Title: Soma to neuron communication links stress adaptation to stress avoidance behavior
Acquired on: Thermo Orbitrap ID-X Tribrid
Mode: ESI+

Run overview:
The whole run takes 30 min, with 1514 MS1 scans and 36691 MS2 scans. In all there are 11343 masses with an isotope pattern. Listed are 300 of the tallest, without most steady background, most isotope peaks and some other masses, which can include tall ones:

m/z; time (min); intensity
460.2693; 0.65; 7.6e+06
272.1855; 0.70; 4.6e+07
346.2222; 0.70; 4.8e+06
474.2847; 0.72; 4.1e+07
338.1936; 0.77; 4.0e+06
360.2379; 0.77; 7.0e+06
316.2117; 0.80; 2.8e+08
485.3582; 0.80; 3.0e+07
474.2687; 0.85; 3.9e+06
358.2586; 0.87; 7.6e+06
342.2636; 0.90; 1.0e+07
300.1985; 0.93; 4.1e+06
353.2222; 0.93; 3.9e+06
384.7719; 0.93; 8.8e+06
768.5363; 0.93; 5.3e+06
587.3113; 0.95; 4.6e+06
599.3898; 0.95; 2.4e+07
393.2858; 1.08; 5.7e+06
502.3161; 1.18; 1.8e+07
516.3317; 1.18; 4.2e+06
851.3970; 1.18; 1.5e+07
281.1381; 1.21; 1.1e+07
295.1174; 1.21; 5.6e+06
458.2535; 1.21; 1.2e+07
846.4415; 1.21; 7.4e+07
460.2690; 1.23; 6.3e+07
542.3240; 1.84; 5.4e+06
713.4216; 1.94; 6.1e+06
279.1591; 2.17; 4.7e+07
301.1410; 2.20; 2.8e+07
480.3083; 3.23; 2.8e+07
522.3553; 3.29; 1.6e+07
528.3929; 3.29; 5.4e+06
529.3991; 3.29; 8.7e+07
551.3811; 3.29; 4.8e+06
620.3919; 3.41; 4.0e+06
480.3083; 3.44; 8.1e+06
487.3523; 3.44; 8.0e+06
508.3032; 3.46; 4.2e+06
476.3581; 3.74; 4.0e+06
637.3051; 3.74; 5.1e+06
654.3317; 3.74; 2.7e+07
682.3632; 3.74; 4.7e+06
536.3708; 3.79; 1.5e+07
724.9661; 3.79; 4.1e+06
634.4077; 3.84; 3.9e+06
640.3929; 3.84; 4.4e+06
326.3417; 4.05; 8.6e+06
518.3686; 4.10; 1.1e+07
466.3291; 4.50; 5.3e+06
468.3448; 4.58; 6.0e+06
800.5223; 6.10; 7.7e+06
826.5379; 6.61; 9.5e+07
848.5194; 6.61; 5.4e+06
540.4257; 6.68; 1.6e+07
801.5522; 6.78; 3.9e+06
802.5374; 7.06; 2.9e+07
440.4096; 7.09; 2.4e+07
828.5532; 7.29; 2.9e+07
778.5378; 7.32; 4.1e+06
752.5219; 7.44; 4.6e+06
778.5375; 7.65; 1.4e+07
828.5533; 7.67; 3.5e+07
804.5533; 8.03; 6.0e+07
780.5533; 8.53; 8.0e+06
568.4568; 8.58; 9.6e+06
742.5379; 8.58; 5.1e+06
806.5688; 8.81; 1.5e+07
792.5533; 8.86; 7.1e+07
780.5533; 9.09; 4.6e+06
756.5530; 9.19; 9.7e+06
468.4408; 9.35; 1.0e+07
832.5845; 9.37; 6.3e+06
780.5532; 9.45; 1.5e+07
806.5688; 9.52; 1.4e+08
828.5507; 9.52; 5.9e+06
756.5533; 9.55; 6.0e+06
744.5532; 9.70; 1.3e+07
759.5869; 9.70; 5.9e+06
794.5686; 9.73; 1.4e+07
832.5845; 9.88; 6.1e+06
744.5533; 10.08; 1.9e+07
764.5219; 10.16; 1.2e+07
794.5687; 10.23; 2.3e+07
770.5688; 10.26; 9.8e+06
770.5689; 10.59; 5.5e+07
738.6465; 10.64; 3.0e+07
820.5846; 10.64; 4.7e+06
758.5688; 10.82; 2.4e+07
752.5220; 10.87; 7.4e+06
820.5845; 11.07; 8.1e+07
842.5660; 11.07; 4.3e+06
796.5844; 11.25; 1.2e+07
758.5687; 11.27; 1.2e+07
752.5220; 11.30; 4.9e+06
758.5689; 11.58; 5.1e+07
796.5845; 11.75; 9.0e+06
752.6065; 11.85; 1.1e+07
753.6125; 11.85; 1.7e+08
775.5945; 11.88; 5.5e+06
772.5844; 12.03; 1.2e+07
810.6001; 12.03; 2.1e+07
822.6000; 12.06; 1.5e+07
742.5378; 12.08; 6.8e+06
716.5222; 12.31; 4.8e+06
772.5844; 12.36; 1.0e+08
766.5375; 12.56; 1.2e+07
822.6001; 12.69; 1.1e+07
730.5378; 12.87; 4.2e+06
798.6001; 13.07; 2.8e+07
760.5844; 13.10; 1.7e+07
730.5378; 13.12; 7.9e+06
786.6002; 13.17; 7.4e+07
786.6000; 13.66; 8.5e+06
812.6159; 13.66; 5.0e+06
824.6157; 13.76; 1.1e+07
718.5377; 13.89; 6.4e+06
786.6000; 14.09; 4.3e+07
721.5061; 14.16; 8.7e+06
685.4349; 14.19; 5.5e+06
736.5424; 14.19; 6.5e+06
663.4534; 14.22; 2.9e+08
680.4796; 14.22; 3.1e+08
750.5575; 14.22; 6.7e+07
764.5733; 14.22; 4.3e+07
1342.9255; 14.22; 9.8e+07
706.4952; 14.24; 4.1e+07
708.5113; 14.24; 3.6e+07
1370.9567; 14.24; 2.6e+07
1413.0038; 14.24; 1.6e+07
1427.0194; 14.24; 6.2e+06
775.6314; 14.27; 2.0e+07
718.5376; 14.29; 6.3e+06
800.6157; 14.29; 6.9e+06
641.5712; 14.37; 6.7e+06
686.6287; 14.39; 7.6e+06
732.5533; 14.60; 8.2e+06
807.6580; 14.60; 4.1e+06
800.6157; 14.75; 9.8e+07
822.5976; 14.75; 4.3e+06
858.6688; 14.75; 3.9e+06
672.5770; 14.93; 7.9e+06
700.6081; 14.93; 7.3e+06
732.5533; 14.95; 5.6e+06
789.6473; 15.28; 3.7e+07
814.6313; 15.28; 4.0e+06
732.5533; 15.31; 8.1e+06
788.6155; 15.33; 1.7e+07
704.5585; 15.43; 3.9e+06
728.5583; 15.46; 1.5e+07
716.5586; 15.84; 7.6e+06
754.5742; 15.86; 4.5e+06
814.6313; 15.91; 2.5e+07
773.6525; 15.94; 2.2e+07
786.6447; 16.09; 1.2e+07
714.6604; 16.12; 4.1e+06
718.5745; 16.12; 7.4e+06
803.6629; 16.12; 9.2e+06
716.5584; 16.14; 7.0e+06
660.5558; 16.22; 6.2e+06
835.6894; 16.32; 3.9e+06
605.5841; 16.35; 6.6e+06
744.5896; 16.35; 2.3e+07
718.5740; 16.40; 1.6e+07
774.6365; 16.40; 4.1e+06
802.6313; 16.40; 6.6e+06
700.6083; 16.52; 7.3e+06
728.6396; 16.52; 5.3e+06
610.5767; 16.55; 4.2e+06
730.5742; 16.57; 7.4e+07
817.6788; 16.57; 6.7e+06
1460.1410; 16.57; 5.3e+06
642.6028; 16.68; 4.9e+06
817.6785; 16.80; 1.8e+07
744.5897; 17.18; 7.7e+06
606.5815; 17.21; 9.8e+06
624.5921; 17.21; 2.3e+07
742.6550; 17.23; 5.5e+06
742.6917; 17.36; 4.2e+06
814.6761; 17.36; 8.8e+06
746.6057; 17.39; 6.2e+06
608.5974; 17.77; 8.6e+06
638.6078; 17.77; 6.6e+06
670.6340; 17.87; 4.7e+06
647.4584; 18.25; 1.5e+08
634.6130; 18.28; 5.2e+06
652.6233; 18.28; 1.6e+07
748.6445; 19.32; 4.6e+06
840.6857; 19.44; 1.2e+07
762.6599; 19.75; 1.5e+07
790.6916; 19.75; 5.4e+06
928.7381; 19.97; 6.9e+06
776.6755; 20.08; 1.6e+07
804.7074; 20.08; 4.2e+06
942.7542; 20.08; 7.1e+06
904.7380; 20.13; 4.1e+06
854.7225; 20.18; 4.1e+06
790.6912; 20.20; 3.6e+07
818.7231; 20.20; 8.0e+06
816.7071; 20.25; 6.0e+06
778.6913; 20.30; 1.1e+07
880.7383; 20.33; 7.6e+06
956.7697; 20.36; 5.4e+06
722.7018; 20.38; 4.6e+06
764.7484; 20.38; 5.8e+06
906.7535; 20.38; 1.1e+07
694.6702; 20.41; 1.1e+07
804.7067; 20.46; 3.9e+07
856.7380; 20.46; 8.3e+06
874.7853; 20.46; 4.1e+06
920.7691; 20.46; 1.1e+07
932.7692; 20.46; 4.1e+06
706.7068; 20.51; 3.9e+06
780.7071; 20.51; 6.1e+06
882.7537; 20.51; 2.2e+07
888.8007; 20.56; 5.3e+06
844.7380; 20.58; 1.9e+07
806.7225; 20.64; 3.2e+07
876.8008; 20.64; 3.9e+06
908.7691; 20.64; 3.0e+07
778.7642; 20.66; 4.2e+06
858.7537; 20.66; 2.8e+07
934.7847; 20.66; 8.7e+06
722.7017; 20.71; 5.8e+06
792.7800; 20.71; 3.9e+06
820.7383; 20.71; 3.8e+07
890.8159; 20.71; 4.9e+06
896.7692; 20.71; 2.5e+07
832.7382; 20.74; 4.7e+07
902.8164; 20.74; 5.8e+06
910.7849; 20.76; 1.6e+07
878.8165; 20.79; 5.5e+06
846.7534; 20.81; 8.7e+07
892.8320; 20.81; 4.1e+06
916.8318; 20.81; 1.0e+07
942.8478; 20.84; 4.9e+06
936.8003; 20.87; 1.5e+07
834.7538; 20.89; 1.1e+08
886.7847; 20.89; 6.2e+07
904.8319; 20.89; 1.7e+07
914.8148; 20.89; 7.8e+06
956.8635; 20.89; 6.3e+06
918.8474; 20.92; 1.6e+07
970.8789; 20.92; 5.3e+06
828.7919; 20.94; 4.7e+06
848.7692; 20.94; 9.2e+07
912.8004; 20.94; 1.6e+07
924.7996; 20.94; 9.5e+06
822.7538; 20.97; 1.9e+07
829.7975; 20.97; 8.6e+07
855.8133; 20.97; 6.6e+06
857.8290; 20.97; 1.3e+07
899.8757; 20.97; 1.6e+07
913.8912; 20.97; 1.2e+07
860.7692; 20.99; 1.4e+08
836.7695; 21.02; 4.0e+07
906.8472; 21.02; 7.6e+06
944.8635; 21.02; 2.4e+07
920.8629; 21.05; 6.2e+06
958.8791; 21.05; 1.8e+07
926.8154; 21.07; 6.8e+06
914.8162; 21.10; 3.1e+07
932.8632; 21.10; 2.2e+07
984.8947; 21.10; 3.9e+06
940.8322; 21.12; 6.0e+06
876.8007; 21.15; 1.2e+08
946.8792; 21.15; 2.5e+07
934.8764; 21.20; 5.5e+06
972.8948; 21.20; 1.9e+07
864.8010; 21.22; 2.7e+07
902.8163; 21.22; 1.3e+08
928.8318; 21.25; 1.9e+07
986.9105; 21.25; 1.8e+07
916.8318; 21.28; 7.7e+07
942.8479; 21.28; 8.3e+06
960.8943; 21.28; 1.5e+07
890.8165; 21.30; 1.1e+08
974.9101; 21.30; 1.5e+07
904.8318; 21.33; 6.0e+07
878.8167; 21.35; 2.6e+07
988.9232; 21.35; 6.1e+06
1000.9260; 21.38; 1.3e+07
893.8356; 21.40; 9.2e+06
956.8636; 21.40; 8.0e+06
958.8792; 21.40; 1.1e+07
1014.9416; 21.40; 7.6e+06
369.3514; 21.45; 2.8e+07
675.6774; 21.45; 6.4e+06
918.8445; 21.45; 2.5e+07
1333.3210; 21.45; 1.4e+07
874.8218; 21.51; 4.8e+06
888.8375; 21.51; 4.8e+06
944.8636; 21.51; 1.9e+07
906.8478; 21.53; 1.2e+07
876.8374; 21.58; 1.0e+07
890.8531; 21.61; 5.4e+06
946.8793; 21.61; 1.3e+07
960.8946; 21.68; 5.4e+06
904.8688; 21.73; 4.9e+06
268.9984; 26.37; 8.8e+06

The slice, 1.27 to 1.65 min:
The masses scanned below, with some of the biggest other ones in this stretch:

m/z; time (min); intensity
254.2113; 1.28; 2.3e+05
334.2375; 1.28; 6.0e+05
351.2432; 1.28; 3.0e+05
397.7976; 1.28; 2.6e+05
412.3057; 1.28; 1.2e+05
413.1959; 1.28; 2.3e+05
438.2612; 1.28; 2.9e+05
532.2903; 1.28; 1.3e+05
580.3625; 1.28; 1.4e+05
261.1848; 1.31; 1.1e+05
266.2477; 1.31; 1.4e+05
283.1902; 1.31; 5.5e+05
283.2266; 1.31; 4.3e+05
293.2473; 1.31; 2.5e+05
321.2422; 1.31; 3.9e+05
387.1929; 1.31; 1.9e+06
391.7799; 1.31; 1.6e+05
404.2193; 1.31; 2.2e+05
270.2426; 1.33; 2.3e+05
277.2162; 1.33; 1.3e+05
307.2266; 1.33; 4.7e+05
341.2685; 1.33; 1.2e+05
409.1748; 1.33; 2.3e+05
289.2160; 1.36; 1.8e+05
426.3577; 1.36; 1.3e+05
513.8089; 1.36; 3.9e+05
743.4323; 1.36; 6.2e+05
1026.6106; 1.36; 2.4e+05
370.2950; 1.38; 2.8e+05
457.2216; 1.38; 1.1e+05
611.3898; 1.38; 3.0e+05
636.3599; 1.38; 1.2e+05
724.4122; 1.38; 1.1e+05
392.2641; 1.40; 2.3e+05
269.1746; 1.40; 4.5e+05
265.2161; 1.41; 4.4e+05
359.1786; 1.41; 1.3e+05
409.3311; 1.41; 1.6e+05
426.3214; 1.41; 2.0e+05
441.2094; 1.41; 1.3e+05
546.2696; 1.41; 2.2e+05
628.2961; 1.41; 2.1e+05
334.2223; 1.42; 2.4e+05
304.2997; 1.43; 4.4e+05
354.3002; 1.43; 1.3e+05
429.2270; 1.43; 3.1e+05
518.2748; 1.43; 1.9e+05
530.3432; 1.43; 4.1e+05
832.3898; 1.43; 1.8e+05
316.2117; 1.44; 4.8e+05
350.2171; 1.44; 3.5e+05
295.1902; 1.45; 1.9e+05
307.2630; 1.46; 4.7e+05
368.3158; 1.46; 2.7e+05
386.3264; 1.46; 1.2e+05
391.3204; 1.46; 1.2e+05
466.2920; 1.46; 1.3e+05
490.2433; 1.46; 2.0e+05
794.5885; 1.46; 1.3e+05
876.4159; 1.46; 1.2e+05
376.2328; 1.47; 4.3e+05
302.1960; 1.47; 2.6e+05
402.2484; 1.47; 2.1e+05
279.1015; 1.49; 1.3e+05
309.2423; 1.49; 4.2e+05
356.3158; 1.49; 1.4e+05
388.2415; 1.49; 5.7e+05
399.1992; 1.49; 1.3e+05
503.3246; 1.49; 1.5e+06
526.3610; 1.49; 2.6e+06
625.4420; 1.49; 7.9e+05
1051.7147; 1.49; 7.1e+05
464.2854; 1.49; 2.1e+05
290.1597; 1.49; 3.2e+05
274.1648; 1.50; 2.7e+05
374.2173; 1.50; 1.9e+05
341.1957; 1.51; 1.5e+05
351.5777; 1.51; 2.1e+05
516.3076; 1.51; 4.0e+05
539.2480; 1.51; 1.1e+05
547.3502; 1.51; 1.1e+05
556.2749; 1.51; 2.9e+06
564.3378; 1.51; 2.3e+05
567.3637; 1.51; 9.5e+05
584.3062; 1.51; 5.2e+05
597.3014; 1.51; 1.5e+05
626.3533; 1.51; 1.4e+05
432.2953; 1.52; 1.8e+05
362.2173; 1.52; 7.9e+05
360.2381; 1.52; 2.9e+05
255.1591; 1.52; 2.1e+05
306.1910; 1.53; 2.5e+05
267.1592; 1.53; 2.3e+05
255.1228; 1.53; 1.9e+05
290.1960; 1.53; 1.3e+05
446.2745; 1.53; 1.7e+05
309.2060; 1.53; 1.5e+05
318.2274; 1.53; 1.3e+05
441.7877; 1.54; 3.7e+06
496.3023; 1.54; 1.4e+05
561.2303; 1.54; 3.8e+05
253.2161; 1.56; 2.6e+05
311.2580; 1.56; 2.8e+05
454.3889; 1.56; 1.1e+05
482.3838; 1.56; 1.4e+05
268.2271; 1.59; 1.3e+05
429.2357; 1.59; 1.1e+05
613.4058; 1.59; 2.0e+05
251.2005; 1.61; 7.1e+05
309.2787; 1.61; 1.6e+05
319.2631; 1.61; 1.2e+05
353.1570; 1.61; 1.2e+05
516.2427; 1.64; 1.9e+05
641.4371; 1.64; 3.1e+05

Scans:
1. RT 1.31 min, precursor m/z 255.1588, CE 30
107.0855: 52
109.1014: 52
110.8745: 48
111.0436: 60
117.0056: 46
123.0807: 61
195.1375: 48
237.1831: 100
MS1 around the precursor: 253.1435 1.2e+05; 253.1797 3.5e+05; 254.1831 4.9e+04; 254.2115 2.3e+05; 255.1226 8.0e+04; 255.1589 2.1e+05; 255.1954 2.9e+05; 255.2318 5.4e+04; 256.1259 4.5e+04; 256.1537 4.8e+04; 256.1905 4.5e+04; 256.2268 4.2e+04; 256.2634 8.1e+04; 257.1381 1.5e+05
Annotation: Best ion formula, uncertain: C14H23O4+. A better scan would help confirm this. The spectrum may be mixed.
Assigned peaks: 107.0855 C8H11+ | 109.1014 C8H13+ | 111.0436 C6H7O2+ | 123.0807 C8H11O+ | 195.1375 C12H19O2+ loss of C2H4O2
Ranked candidates for C14H22O4 [M+H]+: CC(=O)OCC1C(C)C=CC(C)C1COC(C)=O: 8% | 7-deoxybotrylactone, CC1CC2(C)OC(C)(C1)C1(C)OC(=O)C(C)C2O1: 3% | none of these: 89%

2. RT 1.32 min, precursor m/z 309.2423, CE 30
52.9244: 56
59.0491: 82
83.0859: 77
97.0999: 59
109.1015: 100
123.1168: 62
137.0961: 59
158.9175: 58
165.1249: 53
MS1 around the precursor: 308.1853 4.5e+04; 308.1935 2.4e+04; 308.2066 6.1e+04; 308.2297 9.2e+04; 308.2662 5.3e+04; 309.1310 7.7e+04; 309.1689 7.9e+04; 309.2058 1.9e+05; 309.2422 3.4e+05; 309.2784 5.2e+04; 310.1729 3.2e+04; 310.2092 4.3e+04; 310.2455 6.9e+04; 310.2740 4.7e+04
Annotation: Best ion formula, uncertain: C19H33O3+. The spectrum may be mixed.
Assigned peaks: 59.0491 C3H7O+ | 83.0859 C6H11+ | 109.1015 C8H13+ | 123.1168 C9H15+ | 137.0961 C9H13O+
Ranked candidates for C19H32O3 [M+H]+: 3-pentadec-1-enyloxolane-2,5-dione, CCCCCCCCCCCCCC=CC1CC(=O)OC1=O: 16% | 3-[(Z)-dec-1-enyl]oxecane-2,10-dione, CCCCCCCCC=CC1CCCCCCC(=O)OC1=O: 3% | none of these: 81%

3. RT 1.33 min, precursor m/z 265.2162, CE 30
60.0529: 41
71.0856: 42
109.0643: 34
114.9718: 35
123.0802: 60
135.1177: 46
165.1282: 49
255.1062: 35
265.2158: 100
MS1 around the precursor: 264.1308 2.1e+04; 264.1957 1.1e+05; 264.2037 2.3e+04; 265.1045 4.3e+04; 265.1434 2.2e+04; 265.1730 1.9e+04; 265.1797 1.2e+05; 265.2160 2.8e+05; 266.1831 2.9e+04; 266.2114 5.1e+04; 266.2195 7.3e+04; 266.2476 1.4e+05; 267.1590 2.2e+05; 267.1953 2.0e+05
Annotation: Best ion formula, uncertain: C17H29O2+. A better scan would help confirm this.

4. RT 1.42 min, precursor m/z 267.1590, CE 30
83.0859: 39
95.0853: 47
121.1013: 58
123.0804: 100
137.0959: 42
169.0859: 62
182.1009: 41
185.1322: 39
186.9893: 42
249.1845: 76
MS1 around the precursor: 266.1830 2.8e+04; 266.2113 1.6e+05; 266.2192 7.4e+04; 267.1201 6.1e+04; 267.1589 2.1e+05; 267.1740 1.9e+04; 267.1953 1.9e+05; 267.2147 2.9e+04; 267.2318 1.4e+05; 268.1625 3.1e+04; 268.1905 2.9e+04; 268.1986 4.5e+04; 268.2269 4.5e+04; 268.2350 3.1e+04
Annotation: Ion formula C15H23O4+; adduct and structure open.
Assigned peaks: 83.0859 C6H11+ | 95.0853 C7H11+ | 121.1013 C9H13+ | 123.0804 C8H11O+ | 137.0959 C9H13O+ | 169.0859 C9H13O3+ loss of C6H10O | 185.1322 C14H17+
Ranked candidates for C15H22O4 [M+H]+: CCC(C)(C)C(=O)OC1C2CC3C1OC(=O)C3(C)C2: 13% | Deoxyartemisinin, CC1CCC2C(C)C(=O)OC3OC4(C)CCC1C32O4: 4% | none of these: 83%

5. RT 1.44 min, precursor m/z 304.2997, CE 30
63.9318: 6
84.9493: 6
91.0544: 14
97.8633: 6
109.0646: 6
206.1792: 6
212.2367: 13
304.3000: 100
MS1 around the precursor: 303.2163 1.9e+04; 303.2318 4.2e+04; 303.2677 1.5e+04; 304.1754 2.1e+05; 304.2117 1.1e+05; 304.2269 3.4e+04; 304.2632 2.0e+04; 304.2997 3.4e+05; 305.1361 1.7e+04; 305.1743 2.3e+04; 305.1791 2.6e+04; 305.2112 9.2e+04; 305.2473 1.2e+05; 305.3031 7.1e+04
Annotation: [M]+ of C21H38N; a weak lead is Benzododecinium, CCCCCCCCCCCC[N+](C)(C)Cc1ccccc1 or something close to it. The spectrum may be mixed.

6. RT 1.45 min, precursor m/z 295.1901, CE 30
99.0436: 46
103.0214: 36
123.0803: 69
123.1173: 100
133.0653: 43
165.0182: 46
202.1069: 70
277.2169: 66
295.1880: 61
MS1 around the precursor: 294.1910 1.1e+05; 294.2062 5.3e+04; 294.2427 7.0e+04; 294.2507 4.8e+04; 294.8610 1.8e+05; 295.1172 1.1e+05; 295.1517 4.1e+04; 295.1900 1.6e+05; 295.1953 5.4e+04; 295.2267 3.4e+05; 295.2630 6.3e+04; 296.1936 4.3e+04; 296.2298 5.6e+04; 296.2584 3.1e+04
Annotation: Best ion formula, uncertain: C17H27O4+. The spectrum may be mixed.
Assigned peaks: 99.0436 C5H7O2+ | 123.0803 C8H11O+ | 123.1173 C9H15+ | 133.0653 C9H9O+ | 295.1880 C17H27O4+ precursor

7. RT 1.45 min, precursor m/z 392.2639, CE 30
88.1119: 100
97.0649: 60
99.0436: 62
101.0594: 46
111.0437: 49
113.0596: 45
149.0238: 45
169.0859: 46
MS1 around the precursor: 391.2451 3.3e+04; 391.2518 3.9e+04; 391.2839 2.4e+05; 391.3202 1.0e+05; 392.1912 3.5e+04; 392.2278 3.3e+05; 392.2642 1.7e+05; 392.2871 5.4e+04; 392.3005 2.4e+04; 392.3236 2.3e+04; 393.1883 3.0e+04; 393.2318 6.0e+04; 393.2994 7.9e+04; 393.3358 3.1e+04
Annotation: Best ion formula, uncertain: C19H38NO7+. The spectrum may be mixed.
Assigned peaks: 88.1119 C5H14N+ | 97.0649 C6H9O+ | 99.0436 C5H7O2+ | 101.0594 C5H9O2+ | 111.0437 C6H7O2+ | 113.0596 C6H9O2+ | 149.0238 C8H5O3+ | 169.0859 C9H13O3+

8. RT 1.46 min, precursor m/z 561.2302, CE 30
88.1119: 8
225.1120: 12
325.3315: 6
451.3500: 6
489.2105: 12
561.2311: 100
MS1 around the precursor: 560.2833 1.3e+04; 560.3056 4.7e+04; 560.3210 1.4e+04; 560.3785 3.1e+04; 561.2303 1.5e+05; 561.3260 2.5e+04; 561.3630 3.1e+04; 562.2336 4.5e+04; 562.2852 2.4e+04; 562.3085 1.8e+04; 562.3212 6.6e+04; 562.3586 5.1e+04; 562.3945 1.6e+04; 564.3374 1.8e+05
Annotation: Best ion formula, uncertain: C27H38NaO11+.
Assigned peaks: 225.1120 C12H17O4+ | 489.2105 C26H33O9+ | 561.2311 C27H38NaO11+ precursor

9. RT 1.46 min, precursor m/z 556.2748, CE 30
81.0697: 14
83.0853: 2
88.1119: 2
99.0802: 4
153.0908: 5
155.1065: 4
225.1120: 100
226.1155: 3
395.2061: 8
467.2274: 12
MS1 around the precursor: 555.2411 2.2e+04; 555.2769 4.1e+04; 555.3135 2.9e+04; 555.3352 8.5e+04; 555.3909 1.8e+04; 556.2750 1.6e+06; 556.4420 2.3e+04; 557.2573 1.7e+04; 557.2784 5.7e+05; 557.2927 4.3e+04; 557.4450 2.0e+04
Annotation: Appears at about the same time as scan 8, and together they fit one molecule, C27H38O11, as [M+Na]+ there and [M+NH4]+ here. That would make the ion C27H42NO11+.
Assigned peaks: 81.0697 C6H9+ | 153.0908 C9H13O2+ | 225.1120 C12H17O4+ | 395.2061 C21H31O7+ | 467.2274 C24H35O9+ loss of C3H7NO2
Ranked candidates for C27H38O11 [M+NH4]+: C=CC(=O)OCC(CC)(COCCC(=O)OCC(CC)(COC(=O)C=C)COC(=O)C=C)COC(=O)C=C: 46% | C=CC(=O)OCCC(=O)OCC(CC)(COCC(CC)(COC(=O)C=C)COC(=O)C=C)COC(=O)C=C (in silico): 4% | none of these: 50%

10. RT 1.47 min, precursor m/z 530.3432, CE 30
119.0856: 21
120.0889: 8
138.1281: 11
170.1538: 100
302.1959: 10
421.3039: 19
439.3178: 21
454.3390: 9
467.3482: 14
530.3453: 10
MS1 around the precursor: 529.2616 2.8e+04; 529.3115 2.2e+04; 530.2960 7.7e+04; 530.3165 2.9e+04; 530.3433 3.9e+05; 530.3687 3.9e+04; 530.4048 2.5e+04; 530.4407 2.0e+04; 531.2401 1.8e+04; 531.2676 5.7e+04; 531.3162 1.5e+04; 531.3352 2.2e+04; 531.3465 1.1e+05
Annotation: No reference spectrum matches. Candidate ion formulas, none certain: C26H48N3O8+, score 0.11. By mass alone: 170.1538 C10H20NO+, 119.0856 C9H11+.

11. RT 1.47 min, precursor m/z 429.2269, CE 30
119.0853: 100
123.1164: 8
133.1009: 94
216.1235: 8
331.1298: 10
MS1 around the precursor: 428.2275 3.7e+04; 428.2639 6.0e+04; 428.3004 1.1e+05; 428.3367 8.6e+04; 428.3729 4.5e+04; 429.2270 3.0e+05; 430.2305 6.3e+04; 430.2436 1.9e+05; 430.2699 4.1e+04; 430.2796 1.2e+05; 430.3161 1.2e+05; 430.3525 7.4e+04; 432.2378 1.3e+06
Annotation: Best ion formula, uncertain: C25H33O6+.
Assigned peaks: 119.0853 C9H11+ | 123.1164 C9H15+ | 133.1009 C10H13+

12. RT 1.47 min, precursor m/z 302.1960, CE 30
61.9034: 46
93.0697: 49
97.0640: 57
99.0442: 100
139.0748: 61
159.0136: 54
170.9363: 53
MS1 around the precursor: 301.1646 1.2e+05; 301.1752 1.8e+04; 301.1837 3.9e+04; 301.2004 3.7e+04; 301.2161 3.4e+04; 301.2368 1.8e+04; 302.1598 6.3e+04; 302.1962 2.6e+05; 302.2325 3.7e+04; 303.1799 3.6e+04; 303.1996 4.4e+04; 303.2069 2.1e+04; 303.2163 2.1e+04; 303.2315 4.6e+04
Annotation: Ion formula C15H28NO5+; adduct and structure open.
Assigned peaks: 93.0697 C7H9+ | 97.0640 C6H9O+ | 99.0442 C5H7O2+ | 139.0748 C8H11O2+

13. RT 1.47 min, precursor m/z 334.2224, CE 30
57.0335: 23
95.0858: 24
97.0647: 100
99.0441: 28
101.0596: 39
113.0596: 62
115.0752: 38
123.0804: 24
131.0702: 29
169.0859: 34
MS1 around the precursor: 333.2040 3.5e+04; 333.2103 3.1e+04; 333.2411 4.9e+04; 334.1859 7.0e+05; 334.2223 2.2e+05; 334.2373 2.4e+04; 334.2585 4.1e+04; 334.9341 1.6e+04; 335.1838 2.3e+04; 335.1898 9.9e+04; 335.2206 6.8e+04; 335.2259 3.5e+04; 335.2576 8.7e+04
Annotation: Ion formula C16H32NO6+; adduct and structure open.
Assigned peaks: 57.0335 C3H5O+ | 95.0858 C7H11+ | 97.0647 C6H9O+ | 99.0441 C5H7O2+ | 101.0596 C5H9O2+ | 113.0596 C6H9O2+ | 115.0752 C6H11O2+ | 123.0804 C8H11O+ | 131.0702 C6H11O3+ | 169.0859 C9H13O3+

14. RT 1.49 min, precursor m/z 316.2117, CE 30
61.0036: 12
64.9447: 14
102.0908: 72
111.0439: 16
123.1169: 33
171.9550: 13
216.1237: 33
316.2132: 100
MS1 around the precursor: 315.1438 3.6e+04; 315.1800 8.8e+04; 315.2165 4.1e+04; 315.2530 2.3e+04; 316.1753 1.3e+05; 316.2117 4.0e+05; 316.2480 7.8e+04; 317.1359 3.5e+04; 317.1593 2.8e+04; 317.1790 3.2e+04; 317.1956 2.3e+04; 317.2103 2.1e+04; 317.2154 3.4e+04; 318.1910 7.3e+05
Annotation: [M+H]+ of C16H29NO5; best candidate, uncertain: COC(=O)CCC(=O)OCCN1C(C)(C)CC(O)CC1(C)C.
Assigned peaks: 102.0908 C5H12NO+ | 111.0439 C6H7O2+ | 123.1169 C9H15+ | 316.2132 C16H30NO5+ precursor
Ranked candidates for C16H29NO5 [M+H]+: COC(=O)CCC(=O)OCCN1C(C)(C)CC(O)CC1(C)C: 63% | none of these: 37%

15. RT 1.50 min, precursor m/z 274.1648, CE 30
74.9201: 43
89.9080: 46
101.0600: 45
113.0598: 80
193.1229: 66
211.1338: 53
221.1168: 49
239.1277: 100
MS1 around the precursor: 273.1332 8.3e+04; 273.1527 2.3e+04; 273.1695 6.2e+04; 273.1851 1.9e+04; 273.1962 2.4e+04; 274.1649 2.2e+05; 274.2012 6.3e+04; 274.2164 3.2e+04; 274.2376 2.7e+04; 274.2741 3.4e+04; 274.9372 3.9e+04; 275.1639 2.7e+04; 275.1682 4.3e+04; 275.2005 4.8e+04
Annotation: C13H24NO5+; most likely C13H20O5 as [M+NH4]+. No structure assigned.
Assigned peaks: 101.0600 C5H9O2+ | 113.0598 C6H9O2+ | 193.1229 C12H17O2+ | 221.1168 C13H17O3+ loss of 2 H2O + NH3 | 239.1277 C13H19O4+ loss of H2O + NH3

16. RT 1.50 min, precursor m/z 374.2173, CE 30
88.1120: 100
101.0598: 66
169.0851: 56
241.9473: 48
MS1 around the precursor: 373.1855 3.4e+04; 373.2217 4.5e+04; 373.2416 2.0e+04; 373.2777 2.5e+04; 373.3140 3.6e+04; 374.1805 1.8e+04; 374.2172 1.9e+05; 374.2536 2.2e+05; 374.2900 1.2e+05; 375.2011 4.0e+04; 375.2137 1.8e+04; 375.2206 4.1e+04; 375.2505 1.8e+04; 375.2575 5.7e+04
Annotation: Best ion formula, uncertain: C18H32NO7+. The spectrum may be mixed.
Assigned peaks: 88.1120 C5H14N+ | 101.0598 C5H9O2+ | 169.0851 C9H13O3+

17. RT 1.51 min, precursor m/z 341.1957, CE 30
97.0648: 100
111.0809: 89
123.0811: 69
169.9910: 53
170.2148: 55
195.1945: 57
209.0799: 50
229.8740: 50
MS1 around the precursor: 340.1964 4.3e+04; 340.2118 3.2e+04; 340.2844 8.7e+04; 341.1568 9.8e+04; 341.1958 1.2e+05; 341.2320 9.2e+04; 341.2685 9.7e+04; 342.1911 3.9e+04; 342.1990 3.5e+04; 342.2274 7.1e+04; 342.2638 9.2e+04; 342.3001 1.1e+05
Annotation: Best ion formula, uncertain: C18H29O6+. The spectrum may be mixed.
Assigned peaks: 97.0648 C6H9O+ | 111.0809 C7H11O+ | 123.0811 C8H11O+ | 209.0799 C11H13O4+

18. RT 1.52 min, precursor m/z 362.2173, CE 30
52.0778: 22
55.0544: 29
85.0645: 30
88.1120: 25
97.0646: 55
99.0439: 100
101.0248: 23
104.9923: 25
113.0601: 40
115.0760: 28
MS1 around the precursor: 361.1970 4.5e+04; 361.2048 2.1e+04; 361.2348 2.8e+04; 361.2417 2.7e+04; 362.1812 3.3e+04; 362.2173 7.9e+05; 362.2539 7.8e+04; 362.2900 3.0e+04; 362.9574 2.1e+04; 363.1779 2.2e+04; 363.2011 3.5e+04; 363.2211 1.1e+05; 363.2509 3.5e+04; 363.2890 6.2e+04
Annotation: Best ion formula, uncertain: C17H32NO7+.
Assigned peaks: 55.0544 C4H7+ | 85.0645 C5H9O+ | 97.0646 C6H9O+ | 99.0439 C5H7O2+ | 113.0601 C6H9O2+ | 115.0760 C6H11O2+

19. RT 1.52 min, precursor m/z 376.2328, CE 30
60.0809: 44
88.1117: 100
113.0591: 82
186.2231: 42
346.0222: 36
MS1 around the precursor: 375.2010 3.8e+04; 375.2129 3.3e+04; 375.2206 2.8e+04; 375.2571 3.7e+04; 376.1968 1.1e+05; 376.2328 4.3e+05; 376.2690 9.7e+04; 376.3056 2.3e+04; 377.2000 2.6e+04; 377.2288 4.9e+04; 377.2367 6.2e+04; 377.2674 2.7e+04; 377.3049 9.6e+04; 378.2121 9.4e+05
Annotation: Best ion formula, uncertain: C18H34NO7+.
Assigned peaks: 60.0809 C3H10N+ | 88.1117 C5H14N+ | 113.0591 C6H9O2+

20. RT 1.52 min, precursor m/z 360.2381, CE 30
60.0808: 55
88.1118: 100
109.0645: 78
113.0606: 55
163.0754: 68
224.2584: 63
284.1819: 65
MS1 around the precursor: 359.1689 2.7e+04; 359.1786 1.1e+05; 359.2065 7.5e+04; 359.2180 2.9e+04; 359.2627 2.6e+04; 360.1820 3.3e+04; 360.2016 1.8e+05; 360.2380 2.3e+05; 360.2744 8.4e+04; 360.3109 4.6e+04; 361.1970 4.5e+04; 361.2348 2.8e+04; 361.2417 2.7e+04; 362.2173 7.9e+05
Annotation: Best ion formula, uncertain: C18H34NO6+. A better scan would help confirm this. The spectrum may be mixed.
Assigned peaks: 60.0808 C3H10N+ | 88.1118 C5H14N+ | 109.0645 C7H9O+ | 163.0754 C10H11O2+

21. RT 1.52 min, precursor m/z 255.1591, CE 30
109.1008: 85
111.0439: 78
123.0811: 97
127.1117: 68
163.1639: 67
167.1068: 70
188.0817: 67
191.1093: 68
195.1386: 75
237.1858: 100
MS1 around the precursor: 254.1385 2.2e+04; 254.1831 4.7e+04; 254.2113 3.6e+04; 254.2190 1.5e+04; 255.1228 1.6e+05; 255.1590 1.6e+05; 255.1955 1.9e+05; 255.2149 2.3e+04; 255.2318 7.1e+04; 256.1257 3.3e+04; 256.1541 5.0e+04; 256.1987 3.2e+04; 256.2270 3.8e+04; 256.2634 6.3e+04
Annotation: Best ion formula, uncertain: C14H23O4+. A better scan would help confirm this. The spectrum may be mixed.
Assigned peaks: 109.1008 C8H13+ | 111.0439 C6H7O2+ | 123.0811 C8H11O+ | 127.1117 C8H15O+ | 167.1068 C10H15O2+ loss of C4H8O2 | 195.1386 C12H19O2+ loss of C2H4O2

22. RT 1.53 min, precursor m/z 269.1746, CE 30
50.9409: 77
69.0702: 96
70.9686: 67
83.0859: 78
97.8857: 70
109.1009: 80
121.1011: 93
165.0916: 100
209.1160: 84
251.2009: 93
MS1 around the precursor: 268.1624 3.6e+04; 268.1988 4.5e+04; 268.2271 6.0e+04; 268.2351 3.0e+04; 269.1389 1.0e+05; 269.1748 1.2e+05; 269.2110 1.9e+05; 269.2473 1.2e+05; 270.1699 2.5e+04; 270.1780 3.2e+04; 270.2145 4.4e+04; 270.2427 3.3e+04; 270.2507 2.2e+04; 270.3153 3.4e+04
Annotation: Best ion formula, uncertain: C15H25O4+. The spectrum may be mixed.
Assigned peaks: 69.0702 C5H9+ | 83.0859 C6H11+ | 109.1009 C8H13+ | 121.1011 C9H13+ | 165.0916 C10H13O2+ | 209.1160 C12H17O3+ loss of C3H8O

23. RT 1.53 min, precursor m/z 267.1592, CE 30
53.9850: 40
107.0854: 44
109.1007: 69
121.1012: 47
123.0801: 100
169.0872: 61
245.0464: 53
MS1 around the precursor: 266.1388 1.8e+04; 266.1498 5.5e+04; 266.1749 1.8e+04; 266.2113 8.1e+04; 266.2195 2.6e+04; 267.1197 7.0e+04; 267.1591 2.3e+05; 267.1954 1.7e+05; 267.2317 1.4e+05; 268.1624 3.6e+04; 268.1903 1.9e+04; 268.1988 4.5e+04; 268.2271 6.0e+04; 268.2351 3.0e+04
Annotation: Best ion formula, uncertain: C15H23O4+. The spectrum may be mixed.
Assigned peaks: 107.0854 C8H11+ | 109.1007 C8H13+ | 121.1012 C9H13+ | 123.0801 C8H11O+

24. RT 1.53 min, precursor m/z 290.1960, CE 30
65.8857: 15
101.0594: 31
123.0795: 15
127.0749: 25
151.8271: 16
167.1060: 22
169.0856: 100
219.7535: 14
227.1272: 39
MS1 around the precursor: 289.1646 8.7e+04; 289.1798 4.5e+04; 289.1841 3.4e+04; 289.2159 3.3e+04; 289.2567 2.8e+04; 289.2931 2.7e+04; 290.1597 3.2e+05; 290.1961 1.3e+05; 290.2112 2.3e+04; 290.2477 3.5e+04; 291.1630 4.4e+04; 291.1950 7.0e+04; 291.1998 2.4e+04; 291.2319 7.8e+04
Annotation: C14H28NO5+; most likely C14H24O5 as [M+NH4]+. No structure assigned. Some main peaks are unassigned, so the spectrum may be mixed. The spectrum may be mixed.

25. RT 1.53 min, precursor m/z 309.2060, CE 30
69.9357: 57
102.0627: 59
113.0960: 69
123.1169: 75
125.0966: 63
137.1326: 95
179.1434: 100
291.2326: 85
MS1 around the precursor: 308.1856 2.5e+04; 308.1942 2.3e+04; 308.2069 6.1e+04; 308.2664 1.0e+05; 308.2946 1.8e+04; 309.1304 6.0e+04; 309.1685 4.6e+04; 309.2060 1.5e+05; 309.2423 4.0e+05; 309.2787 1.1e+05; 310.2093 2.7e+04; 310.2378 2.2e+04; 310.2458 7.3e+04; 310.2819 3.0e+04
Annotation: Best ion formula, uncertain: C18H29O4+. The spectrum may be mixed.
Assigned peaks: 113.0960 C7H13O+ | 123.1169 C9H15+ | 125.0966 C8H13O+ | 137.1326 C10H17+ | 179.1434 C12H19O+

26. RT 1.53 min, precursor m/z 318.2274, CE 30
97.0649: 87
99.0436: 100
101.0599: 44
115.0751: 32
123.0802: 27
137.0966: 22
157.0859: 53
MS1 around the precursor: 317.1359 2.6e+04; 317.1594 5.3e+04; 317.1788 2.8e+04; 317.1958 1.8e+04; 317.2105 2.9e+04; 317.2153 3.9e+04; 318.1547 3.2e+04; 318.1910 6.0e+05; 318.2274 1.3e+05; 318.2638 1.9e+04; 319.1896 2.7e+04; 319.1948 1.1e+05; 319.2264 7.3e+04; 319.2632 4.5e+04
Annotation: Best ion formula, uncertain: C16H32NO5+. The spectrum may be mixed.
Assigned peaks: 97.0649 C6H9O+ | 99.0436 C5H7O2+ | 101.0599 C5H9O2+ | 115.0751 C6H11O2+ | 123.0802 C8H11O+ | 137.0966 C9H13O+ | 157.0859 C8H13O3+

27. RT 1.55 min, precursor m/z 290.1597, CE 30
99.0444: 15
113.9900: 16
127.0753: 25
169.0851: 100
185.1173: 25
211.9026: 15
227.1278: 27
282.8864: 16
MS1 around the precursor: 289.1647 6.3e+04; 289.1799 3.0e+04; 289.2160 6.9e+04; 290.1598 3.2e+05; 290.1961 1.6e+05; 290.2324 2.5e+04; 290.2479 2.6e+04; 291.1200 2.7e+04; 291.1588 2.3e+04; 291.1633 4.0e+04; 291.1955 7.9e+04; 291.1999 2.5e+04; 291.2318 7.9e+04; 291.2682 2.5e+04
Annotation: C13H24NO6+; most likely C13H20O6 as [M+NH4]+. No structure assigned.
Assigned peaks: 99.0444 C5H7O2+ | 127.0753 C7H11O2+ | 169.0851 C9H13O3+ | 185.1173 C10H17O3+ | 227.1278 C12H19O4+ loss of CH5NO2

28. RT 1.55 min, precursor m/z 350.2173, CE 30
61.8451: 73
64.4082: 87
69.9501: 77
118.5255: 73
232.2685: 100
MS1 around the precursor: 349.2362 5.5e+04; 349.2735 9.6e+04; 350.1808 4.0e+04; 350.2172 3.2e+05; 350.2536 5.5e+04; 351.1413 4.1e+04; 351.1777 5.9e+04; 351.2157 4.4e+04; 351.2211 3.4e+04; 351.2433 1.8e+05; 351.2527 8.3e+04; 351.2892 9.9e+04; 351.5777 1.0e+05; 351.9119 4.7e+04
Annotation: Best ion formula, uncertain: C16H32NO7+. This ion alone may not settle the call. Some main peaks are unassigned, so the spectrum may be mixed.

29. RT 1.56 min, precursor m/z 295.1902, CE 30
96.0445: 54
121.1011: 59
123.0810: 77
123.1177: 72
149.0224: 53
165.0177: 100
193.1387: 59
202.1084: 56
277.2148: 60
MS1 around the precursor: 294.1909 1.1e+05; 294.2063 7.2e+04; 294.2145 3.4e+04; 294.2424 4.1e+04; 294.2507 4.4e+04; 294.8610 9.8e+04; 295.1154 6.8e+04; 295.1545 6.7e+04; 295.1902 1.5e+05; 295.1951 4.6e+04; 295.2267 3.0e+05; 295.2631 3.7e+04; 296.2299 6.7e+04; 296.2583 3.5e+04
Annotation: Ion formula C17H27O4+; adduct and structure open. A better scan would help confirm this. The spectrum may be mixed.

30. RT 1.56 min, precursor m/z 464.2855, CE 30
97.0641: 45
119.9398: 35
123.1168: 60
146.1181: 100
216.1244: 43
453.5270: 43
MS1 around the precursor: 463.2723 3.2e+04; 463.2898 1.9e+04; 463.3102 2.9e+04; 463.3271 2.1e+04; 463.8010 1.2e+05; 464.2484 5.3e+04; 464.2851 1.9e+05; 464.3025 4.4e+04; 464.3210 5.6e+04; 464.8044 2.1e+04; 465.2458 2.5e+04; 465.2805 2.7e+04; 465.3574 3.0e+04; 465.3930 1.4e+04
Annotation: Best ion formula, uncertain: C22H42NO9+. This ion alone may not settle the call. The spectrum may be mixed.
Assigned peaks: 97.0641 C6H9O+ | 123.1168 C9H15+ | 146.1181 C7H16NO2+

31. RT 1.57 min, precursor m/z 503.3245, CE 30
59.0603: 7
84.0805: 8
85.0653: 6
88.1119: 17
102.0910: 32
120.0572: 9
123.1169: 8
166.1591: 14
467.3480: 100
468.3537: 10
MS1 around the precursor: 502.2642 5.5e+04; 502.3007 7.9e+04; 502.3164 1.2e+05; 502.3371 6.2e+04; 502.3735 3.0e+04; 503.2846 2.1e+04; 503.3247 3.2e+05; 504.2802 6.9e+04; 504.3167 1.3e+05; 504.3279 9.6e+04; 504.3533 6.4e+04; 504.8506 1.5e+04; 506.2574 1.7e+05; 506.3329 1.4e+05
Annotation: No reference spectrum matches. Candidate ion formulas, none certain: C26H48ClN2O5+, score 0.13. Losses from the precursor: HCl to 467.3480. By mass alone: 166.1591 C11H20N+, 123.1169 C9H15+, 102.0910 C5H12NO+, 88.1119 C5H14N+, 84.0805 C5H10N+, 59.0603 C2H7N2+.

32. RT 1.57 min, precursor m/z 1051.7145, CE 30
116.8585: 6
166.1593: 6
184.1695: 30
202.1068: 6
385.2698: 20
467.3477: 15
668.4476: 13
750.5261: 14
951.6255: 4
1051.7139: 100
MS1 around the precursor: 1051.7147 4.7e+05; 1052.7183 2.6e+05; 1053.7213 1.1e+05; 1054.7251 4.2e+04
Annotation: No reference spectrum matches. Formula: undetermined.

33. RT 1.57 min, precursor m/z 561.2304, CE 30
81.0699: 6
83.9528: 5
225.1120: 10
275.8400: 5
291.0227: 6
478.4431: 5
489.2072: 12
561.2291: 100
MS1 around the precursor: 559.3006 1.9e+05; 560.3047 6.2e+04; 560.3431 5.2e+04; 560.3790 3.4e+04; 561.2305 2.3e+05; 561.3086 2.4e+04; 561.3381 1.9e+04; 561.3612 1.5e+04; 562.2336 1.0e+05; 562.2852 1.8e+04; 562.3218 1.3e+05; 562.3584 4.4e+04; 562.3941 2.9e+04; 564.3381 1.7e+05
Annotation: Elutes with scan 9, and the two masses fit one molecule, C27H38O11, as [M+NH4]+ there and [M+Na]+ here. That would make the ion C27H38NaO11+.

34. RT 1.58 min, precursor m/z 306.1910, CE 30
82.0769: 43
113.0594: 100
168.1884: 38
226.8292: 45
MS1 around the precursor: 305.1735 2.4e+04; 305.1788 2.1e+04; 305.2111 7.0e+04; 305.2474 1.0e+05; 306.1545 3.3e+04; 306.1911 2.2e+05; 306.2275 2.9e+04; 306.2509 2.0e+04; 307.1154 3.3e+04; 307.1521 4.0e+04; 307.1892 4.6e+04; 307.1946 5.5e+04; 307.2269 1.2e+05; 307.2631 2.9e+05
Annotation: Best ion formula, uncertain: C14H28NO6+. A better scan would help confirm this.
Assigned peaks: 113.0594 C6H9O2+

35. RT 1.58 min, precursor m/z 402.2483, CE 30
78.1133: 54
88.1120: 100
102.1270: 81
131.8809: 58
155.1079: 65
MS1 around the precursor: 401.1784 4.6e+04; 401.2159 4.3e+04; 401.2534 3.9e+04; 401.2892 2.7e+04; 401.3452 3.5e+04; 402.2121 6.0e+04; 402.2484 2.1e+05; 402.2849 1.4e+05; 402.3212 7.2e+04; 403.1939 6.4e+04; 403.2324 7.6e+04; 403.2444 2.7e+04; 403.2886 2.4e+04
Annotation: Best ion formula, uncertain: C20H36NO7+. This ion alone may not settle the call. The spectrum may be mixed.
Assigned peaks: 88.1120 C5H14N+ | 102.1270 C6H16N+

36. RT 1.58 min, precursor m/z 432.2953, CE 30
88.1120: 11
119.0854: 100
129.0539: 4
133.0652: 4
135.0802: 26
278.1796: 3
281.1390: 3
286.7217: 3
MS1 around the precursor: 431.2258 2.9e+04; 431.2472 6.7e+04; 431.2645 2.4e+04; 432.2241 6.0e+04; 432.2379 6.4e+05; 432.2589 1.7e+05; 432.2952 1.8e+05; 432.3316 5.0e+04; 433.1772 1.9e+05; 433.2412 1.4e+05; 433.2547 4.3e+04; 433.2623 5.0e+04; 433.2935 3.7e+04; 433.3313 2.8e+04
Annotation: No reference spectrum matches. Candidate ion formulas, none certain: C22H42NO7+, score 0.51. Under C22H42NO7+: fragments: 135.0802 C9H11O+, 133.0652 C9H9O+, 119.0854 C9H11+. The spectrum may be mixed.

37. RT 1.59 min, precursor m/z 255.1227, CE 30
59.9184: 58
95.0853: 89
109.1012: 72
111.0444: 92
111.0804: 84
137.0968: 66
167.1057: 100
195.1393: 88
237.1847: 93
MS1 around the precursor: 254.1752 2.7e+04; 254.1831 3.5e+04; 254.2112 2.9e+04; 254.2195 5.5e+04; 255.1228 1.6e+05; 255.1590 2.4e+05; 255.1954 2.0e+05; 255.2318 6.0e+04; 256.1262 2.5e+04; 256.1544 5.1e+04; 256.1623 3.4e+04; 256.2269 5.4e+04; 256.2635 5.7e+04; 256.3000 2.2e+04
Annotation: Best ion formula, uncertain: C13H19O5+. The spectrum may be mixed.
Assigned peaks: 95.0853 C7H11+ | 109.1012 C8H13+ | 111.0444 C6H7O2+ | 111.0804 C7H11O+ | 137.0968 C9H13O+ | 167.1057 C10H15O2+ loss of C3H4O3

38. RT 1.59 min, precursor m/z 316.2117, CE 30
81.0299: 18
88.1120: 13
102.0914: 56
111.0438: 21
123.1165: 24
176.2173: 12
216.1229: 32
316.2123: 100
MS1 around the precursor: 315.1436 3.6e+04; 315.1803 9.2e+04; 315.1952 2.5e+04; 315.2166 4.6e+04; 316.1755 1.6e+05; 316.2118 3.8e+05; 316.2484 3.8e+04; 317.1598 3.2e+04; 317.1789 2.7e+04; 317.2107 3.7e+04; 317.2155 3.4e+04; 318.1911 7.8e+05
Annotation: [M+H]+ of C16H29NO5; best candidate, uncertain: COC(=O)CCC(=O)OCCN1C(C)(C)CC(O)CC1(C)C.
Assigned peaks: 88.1120 C5H14N+ | 102.0914 C5H12NO+ | 111.0438 C6H7O2+ | 123.1165 C9H15+ | 216.1229 C10H18NO4+ | 316.2123 C16H30NO5+ precursor
Ranked candidates for C16H29NO5 [M+H]+: COC(=O)CCC(=O)OCCN1C(C)(C)CC(O)CC1(C)C: 60% | none of these: 40%

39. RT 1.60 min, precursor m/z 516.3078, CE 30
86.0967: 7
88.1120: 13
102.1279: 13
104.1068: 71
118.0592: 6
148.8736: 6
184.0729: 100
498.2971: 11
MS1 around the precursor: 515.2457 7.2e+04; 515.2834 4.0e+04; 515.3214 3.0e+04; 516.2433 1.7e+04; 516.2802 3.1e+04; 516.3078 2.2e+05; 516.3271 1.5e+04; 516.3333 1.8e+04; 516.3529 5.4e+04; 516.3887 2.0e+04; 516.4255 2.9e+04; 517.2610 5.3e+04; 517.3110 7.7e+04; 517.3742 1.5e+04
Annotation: [M+H]+ of LPC 18:4, C26H46NO7P (rule-based lipid annotation).
Assigned peaks: 86.0967 C5H12N+ | 88.1120 C5H14N+ | 102.1279 C6H16N+ | 104.1068 C5H14NO+ | 184.0729 C5H15NO4P+ | 498.2971 C26H45NO6P+ loss of H2O

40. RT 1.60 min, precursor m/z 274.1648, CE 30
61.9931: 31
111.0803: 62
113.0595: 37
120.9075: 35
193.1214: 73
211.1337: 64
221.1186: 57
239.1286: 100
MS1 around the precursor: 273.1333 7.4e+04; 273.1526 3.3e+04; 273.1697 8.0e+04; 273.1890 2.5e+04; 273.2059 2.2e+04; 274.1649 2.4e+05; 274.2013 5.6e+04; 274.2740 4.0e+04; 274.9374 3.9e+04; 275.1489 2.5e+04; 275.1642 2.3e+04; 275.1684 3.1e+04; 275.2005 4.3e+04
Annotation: C13H24NO5+; most likely C13H20O5 as [M+NH4]+. No structure assigned.

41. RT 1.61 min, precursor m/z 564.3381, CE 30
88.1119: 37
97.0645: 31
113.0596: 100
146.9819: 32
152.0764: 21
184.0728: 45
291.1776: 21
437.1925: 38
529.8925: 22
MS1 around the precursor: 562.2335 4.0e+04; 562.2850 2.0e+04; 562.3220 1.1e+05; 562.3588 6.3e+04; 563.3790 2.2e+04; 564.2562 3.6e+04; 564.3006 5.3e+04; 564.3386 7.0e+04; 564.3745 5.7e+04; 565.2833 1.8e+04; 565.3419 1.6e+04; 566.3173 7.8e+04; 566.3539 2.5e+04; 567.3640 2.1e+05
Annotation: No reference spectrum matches. Formula: undetermined. By mass alone: 113.0596 C6H9O2+, 97.0645 C6H9O+, 88.1119 C5H14N+. The spectrum may be mixed.

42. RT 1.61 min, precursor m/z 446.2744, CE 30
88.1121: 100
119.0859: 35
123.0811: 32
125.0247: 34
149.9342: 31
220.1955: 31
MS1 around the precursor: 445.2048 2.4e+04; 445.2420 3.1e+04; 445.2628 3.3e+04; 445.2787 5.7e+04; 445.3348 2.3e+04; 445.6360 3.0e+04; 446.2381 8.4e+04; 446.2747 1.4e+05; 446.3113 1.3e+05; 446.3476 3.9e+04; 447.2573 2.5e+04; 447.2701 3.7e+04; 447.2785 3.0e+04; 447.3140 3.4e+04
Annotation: C22H40NO8+; most likely C22H39NO8 as [M+H]+. No structure assigned. Class: Fatty Acyls. A better scan would help confirm this. The spectrum may be mixed.
Assigned peaks: 88.1121 C5H14N+ | 119.0859 C9H11+ | 123.0811 C8H11O+

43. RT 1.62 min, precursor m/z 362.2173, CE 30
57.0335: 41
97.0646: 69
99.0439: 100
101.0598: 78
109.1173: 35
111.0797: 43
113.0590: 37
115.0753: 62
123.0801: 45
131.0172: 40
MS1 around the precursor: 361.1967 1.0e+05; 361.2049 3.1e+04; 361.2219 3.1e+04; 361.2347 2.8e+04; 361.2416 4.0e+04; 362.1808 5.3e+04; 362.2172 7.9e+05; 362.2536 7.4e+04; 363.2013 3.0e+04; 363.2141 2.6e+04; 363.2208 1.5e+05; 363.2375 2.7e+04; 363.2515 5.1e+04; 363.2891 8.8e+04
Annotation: Ion formula C17H32NO7+; adduct and structure open.
Assigned peaks: 57.0335 C3H5O+ | 97.0646 C6H9O+ | 99.0439 C5H7O2+ | 101.0598 C5H9O2+ | 111.0797 C7H11O+ | 113.0590 C6H9O2+ | 115.0753 C6H11O2+ | 123.0801 C8H11O+
Ranked candidates for C17H28O7 [M+NH4]+: [6-oxo-6-(2-prop-2-enoyloxyethoxy)hexyl] 6-hydroxyhexanoate, C=CC(=O)OCCOC(=O)CCCCCOC(=O)CCCCCO: 11% | C=CC(=O)OCCCOC(C1COC(C)(C)O1)C1COC(C)(C)O1: 4% | none of these: 85%

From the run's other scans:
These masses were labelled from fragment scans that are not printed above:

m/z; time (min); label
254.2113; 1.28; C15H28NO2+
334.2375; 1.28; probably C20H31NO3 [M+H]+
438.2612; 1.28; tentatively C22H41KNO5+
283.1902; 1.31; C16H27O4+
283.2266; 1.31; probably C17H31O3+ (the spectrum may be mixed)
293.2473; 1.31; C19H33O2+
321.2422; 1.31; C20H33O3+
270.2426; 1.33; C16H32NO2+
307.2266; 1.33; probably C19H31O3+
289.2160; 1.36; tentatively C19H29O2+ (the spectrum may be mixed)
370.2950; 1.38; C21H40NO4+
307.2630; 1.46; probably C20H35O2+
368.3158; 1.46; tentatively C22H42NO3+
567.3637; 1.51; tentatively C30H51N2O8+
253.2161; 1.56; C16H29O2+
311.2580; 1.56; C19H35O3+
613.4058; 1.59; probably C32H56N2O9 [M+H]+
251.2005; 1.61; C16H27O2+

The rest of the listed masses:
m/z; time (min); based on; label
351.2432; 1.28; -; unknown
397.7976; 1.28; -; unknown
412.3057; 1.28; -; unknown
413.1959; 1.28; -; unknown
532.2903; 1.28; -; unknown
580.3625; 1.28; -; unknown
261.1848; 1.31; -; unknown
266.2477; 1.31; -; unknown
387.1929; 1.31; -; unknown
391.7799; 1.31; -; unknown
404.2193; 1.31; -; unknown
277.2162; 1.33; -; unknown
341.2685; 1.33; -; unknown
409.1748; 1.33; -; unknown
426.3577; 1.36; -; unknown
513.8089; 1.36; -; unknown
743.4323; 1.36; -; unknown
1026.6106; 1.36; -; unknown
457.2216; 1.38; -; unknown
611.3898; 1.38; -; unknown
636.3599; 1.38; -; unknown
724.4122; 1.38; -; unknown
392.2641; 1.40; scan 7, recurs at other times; tentatively C19H38NO7+ (the spectrum may be mixed) (perhaps background, or a peak's tail)
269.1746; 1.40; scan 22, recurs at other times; tentatively C15H25O4+ (the spectrum may be mixed) (perhaps background, or a peak's tail)
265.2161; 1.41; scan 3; tentatively C17H29O2+
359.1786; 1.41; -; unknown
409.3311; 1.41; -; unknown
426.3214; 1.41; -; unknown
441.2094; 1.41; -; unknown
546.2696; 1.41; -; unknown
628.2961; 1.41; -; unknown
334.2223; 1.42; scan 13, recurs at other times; C16H32NO6+ (perhaps background, or a peak's tail)
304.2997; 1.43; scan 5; tentatively Benzododecinium or an isomer, C21H38N [M]+ (the spectrum may be mixed), usually a lab contaminant
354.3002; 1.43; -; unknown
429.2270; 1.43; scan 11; tentatively C25H33O6+
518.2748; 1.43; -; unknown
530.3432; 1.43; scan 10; unknown
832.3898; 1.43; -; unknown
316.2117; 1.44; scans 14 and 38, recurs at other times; tentatively COC(=O)CCC(=O)OCCN1C(C)(C)CC(O)CC1(C)C, C16H29NO5 [M+H]+, usually a lab contaminant (perhaps background, or a peak's tail)
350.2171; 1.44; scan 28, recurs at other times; tentatively C16H32NO7+ (the spectrum may be mixed) (perhaps background, or a peak's tail)
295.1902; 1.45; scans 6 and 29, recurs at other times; tentatively C17H27O4+ (the spectrum may be mixed) (perhaps background, or a peak's tail)
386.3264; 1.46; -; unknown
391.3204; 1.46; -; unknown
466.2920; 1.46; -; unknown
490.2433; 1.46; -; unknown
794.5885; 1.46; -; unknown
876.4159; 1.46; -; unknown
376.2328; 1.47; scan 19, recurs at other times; tentatively C18H34NO7+ (perhaps background, or a peak's tail)
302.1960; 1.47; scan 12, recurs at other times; C15H28NO5+ (perhaps background, or a peak's tail)
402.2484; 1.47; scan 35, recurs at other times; tentatively C20H36NO7+ (the spectrum may be mixed) (perhaps background, or a peak's tail)
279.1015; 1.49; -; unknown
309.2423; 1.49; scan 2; tentatively C19H33O3+ (the spectrum may be mixed)
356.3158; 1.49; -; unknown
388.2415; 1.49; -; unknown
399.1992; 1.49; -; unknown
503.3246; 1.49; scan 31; unknown
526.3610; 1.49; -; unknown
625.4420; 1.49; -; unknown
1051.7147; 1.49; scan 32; unknown
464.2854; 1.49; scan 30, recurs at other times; tentatively C22H42NO9+ (the spectrum may be mixed) (perhaps background, or a peak's tail)
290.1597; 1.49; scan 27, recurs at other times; probably C13H20O6 [M+NH4]+ (perhaps background, or a peak's tail)
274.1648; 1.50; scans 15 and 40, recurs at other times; probably C13H20O5 [M+NH4]+ (perhaps background, or a peak's tail)
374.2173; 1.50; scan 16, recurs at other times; tentatively C18H32NO7+ (the spectrum may be mixed) (perhaps background, or a peak's tail)
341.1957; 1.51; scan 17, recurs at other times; tentatively C18H29O6+ (the spectrum may be mixed) (perhaps background, or a peak's tail)
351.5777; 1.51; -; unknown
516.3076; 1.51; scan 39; LPC 18:4, C26H46NO7P [M+H]+
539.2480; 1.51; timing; probably [M+H]+ of the molecule that gives 556.2749 (C27H38O11)
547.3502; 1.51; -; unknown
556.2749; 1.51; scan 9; probably C27H38O11 [M+NH4]+
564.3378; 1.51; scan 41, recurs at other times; unknown (perhaps background, or a peak's tail)
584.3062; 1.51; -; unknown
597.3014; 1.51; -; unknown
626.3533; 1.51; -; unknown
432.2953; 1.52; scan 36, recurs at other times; unknown (perhaps background, or a peak's tail)
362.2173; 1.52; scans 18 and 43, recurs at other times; tentatively C17H32NO7+ (perhaps background, or a peak's tail)
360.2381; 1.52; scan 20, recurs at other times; tentatively C18H34NO6+ (the spectrum may be mixed) (perhaps background, or a peak's tail)
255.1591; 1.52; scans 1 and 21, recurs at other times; tentatively C14H23O4+ (the spectrum may be mixed) (perhaps background, or a peak's tail)
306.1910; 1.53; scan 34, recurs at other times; tentatively C14H28NO6+ (perhaps background, or a peak's tail)
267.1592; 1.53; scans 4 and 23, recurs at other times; C15H23O4+ (perhaps background, or a peak's tail)
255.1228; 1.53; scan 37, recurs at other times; tentatively C13H19O5+ (the spectrum may be mixed) (perhaps background, or a peak's tail)
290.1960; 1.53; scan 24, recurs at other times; probably C14H24O5 [M+NH4]+ (the spectrum may be mixed) (perhaps background, or a peak's tail)
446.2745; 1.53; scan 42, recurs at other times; probably C22H39NO8 [M+H]+ (the spectrum may be mixed) (perhaps background, or a peak's tail)
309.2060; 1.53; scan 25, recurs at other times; tentatively C18H29O4+ (the spectrum may be mixed) (perhaps background, or a peak's tail)
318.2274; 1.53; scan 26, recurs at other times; tentatively C16H32NO5+ (the spectrum may be mixed) (perhaps background, or a peak's tail)
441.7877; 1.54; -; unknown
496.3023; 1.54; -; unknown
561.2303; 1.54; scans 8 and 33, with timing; probably [M+Na]+ of the molecule that gives 556.2749 (C27H38O11)
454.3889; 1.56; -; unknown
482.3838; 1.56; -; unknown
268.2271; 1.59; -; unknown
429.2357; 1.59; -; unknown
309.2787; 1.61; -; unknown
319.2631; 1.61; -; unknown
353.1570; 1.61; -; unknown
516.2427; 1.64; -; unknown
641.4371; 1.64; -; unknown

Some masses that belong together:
- At 1.51 min, 3 masses probably come from one molecule, C27H38O11: 556.2749 [M+NH4]+, 539.2480 [M+H]+ and 561.2303 [M+Na]+.